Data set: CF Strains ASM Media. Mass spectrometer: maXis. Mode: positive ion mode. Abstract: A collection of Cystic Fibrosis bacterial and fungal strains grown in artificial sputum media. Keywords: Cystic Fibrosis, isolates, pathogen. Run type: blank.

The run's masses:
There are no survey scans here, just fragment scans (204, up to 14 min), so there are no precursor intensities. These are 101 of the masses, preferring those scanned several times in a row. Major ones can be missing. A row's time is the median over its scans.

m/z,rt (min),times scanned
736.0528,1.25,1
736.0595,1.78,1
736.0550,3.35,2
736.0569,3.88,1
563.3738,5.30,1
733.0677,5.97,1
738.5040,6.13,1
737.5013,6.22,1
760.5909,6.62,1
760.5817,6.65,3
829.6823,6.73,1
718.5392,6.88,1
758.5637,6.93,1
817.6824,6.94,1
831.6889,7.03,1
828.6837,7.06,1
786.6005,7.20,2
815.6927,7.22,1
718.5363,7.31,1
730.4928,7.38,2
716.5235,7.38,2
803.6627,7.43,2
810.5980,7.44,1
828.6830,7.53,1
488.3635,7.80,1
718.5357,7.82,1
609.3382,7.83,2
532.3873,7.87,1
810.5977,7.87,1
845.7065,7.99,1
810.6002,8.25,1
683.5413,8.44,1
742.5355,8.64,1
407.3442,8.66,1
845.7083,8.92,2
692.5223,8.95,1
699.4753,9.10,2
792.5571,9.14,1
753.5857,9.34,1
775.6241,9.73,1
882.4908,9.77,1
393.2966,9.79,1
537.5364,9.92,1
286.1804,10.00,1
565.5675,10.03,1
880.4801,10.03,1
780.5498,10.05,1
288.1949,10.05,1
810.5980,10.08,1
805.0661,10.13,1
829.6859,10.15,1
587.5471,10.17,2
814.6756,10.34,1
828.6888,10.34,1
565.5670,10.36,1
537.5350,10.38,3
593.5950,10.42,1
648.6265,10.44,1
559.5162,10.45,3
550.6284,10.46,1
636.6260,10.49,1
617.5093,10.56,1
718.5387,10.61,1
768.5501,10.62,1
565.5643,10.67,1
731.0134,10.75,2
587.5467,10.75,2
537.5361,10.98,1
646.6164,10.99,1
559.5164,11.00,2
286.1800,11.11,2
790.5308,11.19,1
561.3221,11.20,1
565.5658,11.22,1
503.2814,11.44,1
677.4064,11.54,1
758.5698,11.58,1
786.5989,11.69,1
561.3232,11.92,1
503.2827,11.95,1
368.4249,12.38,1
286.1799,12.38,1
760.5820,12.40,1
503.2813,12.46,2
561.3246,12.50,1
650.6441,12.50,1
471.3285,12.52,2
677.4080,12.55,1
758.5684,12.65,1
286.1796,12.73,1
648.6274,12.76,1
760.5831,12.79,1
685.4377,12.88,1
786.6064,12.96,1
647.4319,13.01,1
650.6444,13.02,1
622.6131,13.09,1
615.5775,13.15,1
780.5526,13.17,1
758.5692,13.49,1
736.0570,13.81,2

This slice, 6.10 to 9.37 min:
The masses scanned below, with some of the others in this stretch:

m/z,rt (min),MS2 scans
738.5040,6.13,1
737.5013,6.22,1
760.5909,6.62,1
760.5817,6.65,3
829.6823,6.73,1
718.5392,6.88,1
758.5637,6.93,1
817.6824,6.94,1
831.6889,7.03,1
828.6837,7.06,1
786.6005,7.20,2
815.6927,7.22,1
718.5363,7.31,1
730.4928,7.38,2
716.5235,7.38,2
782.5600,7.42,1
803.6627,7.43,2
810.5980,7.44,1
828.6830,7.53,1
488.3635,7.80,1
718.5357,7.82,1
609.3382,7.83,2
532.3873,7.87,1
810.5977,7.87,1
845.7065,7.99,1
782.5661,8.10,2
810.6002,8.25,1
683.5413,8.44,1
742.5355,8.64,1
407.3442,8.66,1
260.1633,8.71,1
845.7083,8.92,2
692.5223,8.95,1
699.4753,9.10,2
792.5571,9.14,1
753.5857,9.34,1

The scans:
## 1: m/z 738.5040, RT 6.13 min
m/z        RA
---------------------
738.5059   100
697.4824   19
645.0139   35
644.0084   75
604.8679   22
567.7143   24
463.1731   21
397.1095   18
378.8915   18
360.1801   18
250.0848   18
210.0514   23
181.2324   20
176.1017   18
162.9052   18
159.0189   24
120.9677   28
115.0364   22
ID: Ion formula probably C41H73NO8P+. This scan alone may not settle the call.

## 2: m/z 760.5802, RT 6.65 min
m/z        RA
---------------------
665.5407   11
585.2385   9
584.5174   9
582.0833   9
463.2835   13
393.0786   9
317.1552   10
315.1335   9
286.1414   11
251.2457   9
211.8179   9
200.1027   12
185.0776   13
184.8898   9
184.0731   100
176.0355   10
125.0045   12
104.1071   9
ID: Probably PC 34:1, C42H82NO8P, as [M+H]+.
Peak assignments: 104.1071 = C5H14NO+; 176.0355 = C9H6NO3+; 315.1335 = C15H24O5P+; 463.2835 = C23H44O7P+; 584.5174 = C35H71NO3P+

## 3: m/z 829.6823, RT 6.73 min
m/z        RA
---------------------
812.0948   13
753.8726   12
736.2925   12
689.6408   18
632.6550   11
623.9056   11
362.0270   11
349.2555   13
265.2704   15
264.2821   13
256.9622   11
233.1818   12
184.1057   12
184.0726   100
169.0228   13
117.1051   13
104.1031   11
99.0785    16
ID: Ion formula probably C47H94N2O7P+.

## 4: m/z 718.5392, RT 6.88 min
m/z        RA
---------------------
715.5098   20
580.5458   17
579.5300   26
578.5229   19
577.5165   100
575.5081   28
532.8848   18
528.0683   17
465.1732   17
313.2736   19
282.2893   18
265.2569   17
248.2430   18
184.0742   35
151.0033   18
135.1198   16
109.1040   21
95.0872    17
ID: Ion formula C39H77NO8P+; adduct and structure open.

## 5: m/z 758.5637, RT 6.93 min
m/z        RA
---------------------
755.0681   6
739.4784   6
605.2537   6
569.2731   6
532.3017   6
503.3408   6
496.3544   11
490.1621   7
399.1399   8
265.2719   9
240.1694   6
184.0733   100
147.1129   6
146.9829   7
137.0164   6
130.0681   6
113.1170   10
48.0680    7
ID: Ion C42H81NO8P+, likely [M+H]+ of C42H80NO8P; structure open. Likely class: Glycerophospholipids. This scan alone may not settle the call.
Peak assignments: 146.9829 = C4H4O4P+; 496.3544 = C28H51NO4P+; 532.3017 = C26H47NO8P+

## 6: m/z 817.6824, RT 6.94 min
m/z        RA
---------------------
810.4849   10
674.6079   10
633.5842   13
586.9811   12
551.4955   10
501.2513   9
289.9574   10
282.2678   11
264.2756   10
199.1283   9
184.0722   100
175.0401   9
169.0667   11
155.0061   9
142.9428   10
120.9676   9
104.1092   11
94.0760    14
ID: Probably PC O-38:2, C46H90NO7P, as [M+NH4]+.
Peak assignments: 120.9676 = C2H2O4P+; 175.0401 = C10H7O3+; 633.5842 = C41H77O4+; 674.6079 = C43H80NO4+

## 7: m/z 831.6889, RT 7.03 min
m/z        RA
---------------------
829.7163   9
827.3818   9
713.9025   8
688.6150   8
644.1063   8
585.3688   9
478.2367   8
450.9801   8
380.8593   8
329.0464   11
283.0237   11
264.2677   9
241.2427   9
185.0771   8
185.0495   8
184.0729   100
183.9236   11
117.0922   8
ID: Tentatively the lipid SM 42:1;O3 (C47H95N2O7P, [M+H]+). This scan alone may not settle the call.
Peak assignments: 117.0922 = C6H13O2+; 264.2677 = C18H34N+

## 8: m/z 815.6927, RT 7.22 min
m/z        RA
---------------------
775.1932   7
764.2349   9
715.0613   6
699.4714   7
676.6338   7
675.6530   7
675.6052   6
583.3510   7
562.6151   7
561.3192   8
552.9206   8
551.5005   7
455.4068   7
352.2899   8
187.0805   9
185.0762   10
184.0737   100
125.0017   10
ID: Tentatively the lipid SM 42:1;O2 (C47H95N2O6P, [M+H]+). This scan alone may not settle the call.
Peak assignments: 675.6052 = C40H84O5P+; 676.6338 = C40H87NO4P+

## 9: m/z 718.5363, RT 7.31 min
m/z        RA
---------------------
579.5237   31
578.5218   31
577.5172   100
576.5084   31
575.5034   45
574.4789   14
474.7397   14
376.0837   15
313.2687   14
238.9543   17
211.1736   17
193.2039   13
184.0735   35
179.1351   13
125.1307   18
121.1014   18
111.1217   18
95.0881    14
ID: Ion formula C39H77NO8P+; adduct and structure open.

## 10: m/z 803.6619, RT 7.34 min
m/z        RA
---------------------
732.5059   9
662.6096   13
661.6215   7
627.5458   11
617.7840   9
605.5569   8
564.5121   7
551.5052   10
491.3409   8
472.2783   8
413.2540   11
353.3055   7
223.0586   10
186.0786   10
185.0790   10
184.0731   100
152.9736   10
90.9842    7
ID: Ion formula probably C45H92N2O7P+.
Peak assignments: 564.5121 = C32H71NO4P+; 605.5569 = C38H73N2O3+; 627.5458 = C38H76O4P+; 662.6096 = C42H80NO4+

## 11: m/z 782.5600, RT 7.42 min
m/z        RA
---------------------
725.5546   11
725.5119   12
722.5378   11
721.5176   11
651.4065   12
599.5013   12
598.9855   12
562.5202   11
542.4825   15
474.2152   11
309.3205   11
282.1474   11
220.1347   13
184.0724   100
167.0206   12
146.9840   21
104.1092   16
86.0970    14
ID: Ion formula probably C42H82NNaO8P+. Another ion of the same compound would help confirm this.
Peak assignments: 86.0970 = C5H12N+; 146.9840 = C4H4O4P+; 721.5176 = C40H75NaO7P+ loss of C2H7NO; 725.5119 = C39H75NaO8P+ loss of C3H7N

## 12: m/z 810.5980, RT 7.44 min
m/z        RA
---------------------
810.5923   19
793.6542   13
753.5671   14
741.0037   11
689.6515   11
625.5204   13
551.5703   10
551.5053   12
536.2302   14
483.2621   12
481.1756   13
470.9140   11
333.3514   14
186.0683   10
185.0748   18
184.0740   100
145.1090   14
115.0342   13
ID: Probably PC 38:4, C46H84NO8P, as [M+H]+.
Peak assignments: 333.3514 = C24H45+; 551.5053 = C35H67O4+; 810.5923 = C46H85NO8P+ (precursor)

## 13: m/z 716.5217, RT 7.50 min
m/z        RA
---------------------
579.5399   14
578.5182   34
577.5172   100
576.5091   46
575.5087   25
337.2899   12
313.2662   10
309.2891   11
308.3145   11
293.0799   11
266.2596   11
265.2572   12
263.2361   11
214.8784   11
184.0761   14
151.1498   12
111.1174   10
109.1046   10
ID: Ion formula probably C39H75NO8P+. Likely class: Glycerophospholipids.
Peak assignments: 111.1174 = C8H15+; 263.2361 = C18H31O+; 337.2899 = C25H37+; 576.5091 = C33H71NO4P+; 577.5172 = C37H69O4+; 579.5399 = C37H71O4+

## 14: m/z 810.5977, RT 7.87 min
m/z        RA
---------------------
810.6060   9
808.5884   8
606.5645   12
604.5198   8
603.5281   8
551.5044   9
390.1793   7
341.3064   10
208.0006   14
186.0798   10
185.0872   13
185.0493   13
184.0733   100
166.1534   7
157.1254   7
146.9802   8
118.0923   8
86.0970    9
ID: Ion C46H85NO8P+, likely [M+H]+ of C46H84NO8P; structure open. Likely class: Glycerophospholipids.
Peak assignments: 86.0970 = C5H12N+; 208.0006 = C5H7NO6P+; 341.3064 = C21H41O3+; 551.5044 = C35H67O4+; 606.5645 = C42H72NO+; 810.6060 = C46H85NO8P+ (precursor)

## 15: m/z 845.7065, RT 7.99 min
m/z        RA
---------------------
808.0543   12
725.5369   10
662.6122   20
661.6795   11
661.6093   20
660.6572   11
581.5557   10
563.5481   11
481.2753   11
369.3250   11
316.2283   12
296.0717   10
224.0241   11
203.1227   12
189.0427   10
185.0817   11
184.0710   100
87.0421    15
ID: Ion formula probably C48H98N2O7P+. This scan alone may not settle the call.

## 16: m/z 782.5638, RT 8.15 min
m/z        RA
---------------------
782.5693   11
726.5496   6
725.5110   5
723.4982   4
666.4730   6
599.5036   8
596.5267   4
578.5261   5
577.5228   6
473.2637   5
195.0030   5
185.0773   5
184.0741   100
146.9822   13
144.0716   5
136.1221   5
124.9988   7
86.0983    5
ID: Ion formula probably C42H82NNaO8P+. Likely class: Glycerophospholipids.
Peak assignments: 146.9822 = C2H5NaO4P+; 195.0030 = C3H9NaO6P+; 723.4982 = C39H73NaO8P+ loss of C3H9N; 725.5110 = C39H75NaO8P+ loss of C3H7N; 726.5496 = C41H77NO7P+; 782.5693 = C42H82NNaO8P+ (precursor)

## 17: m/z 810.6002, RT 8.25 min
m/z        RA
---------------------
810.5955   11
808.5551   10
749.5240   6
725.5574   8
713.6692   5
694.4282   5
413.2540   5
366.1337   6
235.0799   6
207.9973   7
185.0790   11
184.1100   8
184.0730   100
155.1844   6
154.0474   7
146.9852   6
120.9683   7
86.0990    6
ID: Probably PC 38:4, C46H84NO8P, as [M+H]+.
Peak assignments: 120.9683 = C2H2O4P+; 146.9852 = C4H4O4P+; 184.1100 = C6H19NO3P+; 810.5955 = C46H85NO8P+ (precursor)

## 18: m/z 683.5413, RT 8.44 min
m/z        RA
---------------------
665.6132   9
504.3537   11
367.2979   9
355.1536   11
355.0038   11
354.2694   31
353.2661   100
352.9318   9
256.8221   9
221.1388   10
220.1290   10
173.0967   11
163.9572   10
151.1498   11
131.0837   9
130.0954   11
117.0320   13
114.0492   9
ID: Ion formula probably C38H76NaO8+. This scan alone may not settle the call.
Peak assignments: 173.0967 = C12H13O+

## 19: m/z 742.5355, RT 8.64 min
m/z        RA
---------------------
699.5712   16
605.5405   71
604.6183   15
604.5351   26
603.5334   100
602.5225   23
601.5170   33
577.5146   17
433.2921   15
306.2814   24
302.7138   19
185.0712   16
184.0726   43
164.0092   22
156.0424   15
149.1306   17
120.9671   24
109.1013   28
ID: Ion formula probably C41H77NO8P+.
Peak assignments: 109.1013 = C8H13+; 156.0424 = C3H11NO4P+; 306.2814 = C20H36NO+; 433.2921 = C26H41O5+; 601.5170 = C39H69O4+; 602.5225 = C35H73NO4P+; 603.5334 = C39H71O4+

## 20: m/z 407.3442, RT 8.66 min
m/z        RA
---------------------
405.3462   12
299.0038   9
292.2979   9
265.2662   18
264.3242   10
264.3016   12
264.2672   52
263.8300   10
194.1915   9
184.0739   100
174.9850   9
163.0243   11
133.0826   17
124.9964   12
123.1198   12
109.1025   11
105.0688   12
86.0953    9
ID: Fragments with one fitting formula: 109.1025 C8H13+, 86.0953 C5H12N+.

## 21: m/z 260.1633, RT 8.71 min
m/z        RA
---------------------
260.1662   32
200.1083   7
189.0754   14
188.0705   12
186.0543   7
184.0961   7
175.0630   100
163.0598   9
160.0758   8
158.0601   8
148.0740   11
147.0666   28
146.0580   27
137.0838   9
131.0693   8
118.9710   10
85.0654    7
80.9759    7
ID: Ion C16H22NO2+, likely [M+H]+ of C16H21NO2; structure open. Likely class: Quinolines and derivatives.
Peak assignments: 85.0654 = C5H9O+; 158.0601 = C10H8NO+; 160.0758 = C10H10NO+; 188.0705 = C11H10NO2+ loss of C5H12; 200.1083 = C13H14NO+ loss of C3H8O; 260.1662 = C16H22NO2+ (precursor)
Chance of each structure for C16H21NO2 [M+H]+: 0.21 2-heptyl-3-hydroxy-4(1H)-Quinolone, CCCCCCCc1nc2ccccc2c(O)c1O; 0.79 none of these

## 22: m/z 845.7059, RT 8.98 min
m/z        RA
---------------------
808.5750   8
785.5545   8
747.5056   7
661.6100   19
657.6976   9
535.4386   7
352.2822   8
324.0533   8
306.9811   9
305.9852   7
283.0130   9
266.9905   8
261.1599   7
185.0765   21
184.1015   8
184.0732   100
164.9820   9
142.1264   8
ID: Tentatively the lipid PC O-40:2 (C48H94NO7P, [M+NH4]+). This scan alone may not settle the call.
Peak assignments: 352.2822 = C21H38NO3+; 657.6976 = C45H89N2+

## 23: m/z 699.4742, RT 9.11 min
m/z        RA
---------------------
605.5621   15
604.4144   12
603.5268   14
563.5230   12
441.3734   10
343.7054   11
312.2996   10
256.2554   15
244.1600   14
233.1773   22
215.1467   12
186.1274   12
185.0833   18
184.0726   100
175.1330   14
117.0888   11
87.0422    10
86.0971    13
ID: Ion formula probably C37H68N2O8P+.
Peak assignments: 86.0971 = C5H12N+; 175.1330 = C9H19O3+; 186.1274 = C13H16N+; 441.3734 = C30H49O2+; 604.4144 = C35H59NO5P+

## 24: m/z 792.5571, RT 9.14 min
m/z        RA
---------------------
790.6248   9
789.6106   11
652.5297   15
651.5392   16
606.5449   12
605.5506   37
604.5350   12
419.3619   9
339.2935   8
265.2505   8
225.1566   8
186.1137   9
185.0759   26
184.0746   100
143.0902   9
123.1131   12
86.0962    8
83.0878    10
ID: Ion formula probably C45H79NO8P+. Likely class: Glycerophospholipids.
Peak assignments: 86.0962 = C5H12N+; 186.1137 = C9H16NO3+; 265.2505 = C18H33O+; 605.5506 = C39H73O4+; 606.5449 = C38H72NO4+; 651.5392 = C43H71O4+

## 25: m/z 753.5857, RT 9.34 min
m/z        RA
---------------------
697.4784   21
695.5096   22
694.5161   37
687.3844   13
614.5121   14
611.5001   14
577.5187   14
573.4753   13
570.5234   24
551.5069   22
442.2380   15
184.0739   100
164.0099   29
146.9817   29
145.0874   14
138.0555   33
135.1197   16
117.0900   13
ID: Ion formula probably C43H82N2O6P+. This scan alone may not settle the call.
Peak assignments: 117.0900 = C6H13O2+; 138.0555 = C7H8NO2+; 164.0099 = C4H7NO4P+; 442.2380 = C22H37NO6P+; 570.5234 = C38H68NO2+; 694.5161 = C40H73NO6P+ loss of C3H9N; 695.5096 = C39H72N2O6P+ loss of C4H10

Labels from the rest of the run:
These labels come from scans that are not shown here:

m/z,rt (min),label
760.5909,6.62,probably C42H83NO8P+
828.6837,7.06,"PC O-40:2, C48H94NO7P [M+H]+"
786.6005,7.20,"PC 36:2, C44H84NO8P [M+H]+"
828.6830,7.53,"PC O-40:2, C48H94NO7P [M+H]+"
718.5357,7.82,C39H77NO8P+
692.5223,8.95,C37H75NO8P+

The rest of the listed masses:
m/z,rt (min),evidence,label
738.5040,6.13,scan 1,tentatively C41H73NO8P+
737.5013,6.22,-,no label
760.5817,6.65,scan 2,"likely PC 34:1, C42H82NO8P [M+H]+"
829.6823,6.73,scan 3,tentatively C47H94N2O7P+
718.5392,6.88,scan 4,probably C39H77NO8P+
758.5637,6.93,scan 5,probably C42H80NO8P [M+H]+
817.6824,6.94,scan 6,"likely PC O-38:2, C46H90NO7P [M+NH4]+"
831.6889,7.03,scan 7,"tentatively SM 42:1;O3, C47H95N2O7P [M+H]+"
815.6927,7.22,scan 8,"tentatively SM 42:1;O2, C47H95N2O6P [M+H]+"
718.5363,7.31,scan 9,probably C39H77NO8P+
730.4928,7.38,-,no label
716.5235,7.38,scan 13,tentatively C39H75NO8P+
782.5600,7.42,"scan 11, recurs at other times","tentatively C42H82NNaO8P+ (perhaps background, or a peak's tail)"
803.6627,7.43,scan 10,tentatively C45H92N2O7P+
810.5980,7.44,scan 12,"likely PC 38:4, C46H84NO8P [M+H]+"
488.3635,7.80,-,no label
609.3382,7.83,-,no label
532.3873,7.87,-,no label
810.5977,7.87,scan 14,probably C46H84NO8P [M+H]+
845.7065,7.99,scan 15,tentatively C48H98N2O7P+
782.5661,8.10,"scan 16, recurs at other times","tentatively C42H82NNaO8P+ (perhaps background, or a peak's tail)"
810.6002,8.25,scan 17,"likely PC 38:4, C46H84NO8P [M+H]+"
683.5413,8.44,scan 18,tentatively C38H76NaO8+
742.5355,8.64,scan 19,tentatively C41H77NO8P+
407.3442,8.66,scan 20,no label
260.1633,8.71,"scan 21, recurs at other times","probably C16H21NO2 [M+H]+ (perhaps background, or a peak's tail)"
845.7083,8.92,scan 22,"tentatively PC O-40:2, C48H94NO7P [M+NH4]+"
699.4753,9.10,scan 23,tentatively C37H68N2O8P+
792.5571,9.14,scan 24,tentatively C45H79NO8P+
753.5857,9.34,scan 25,tentatively C43H82N2O6P+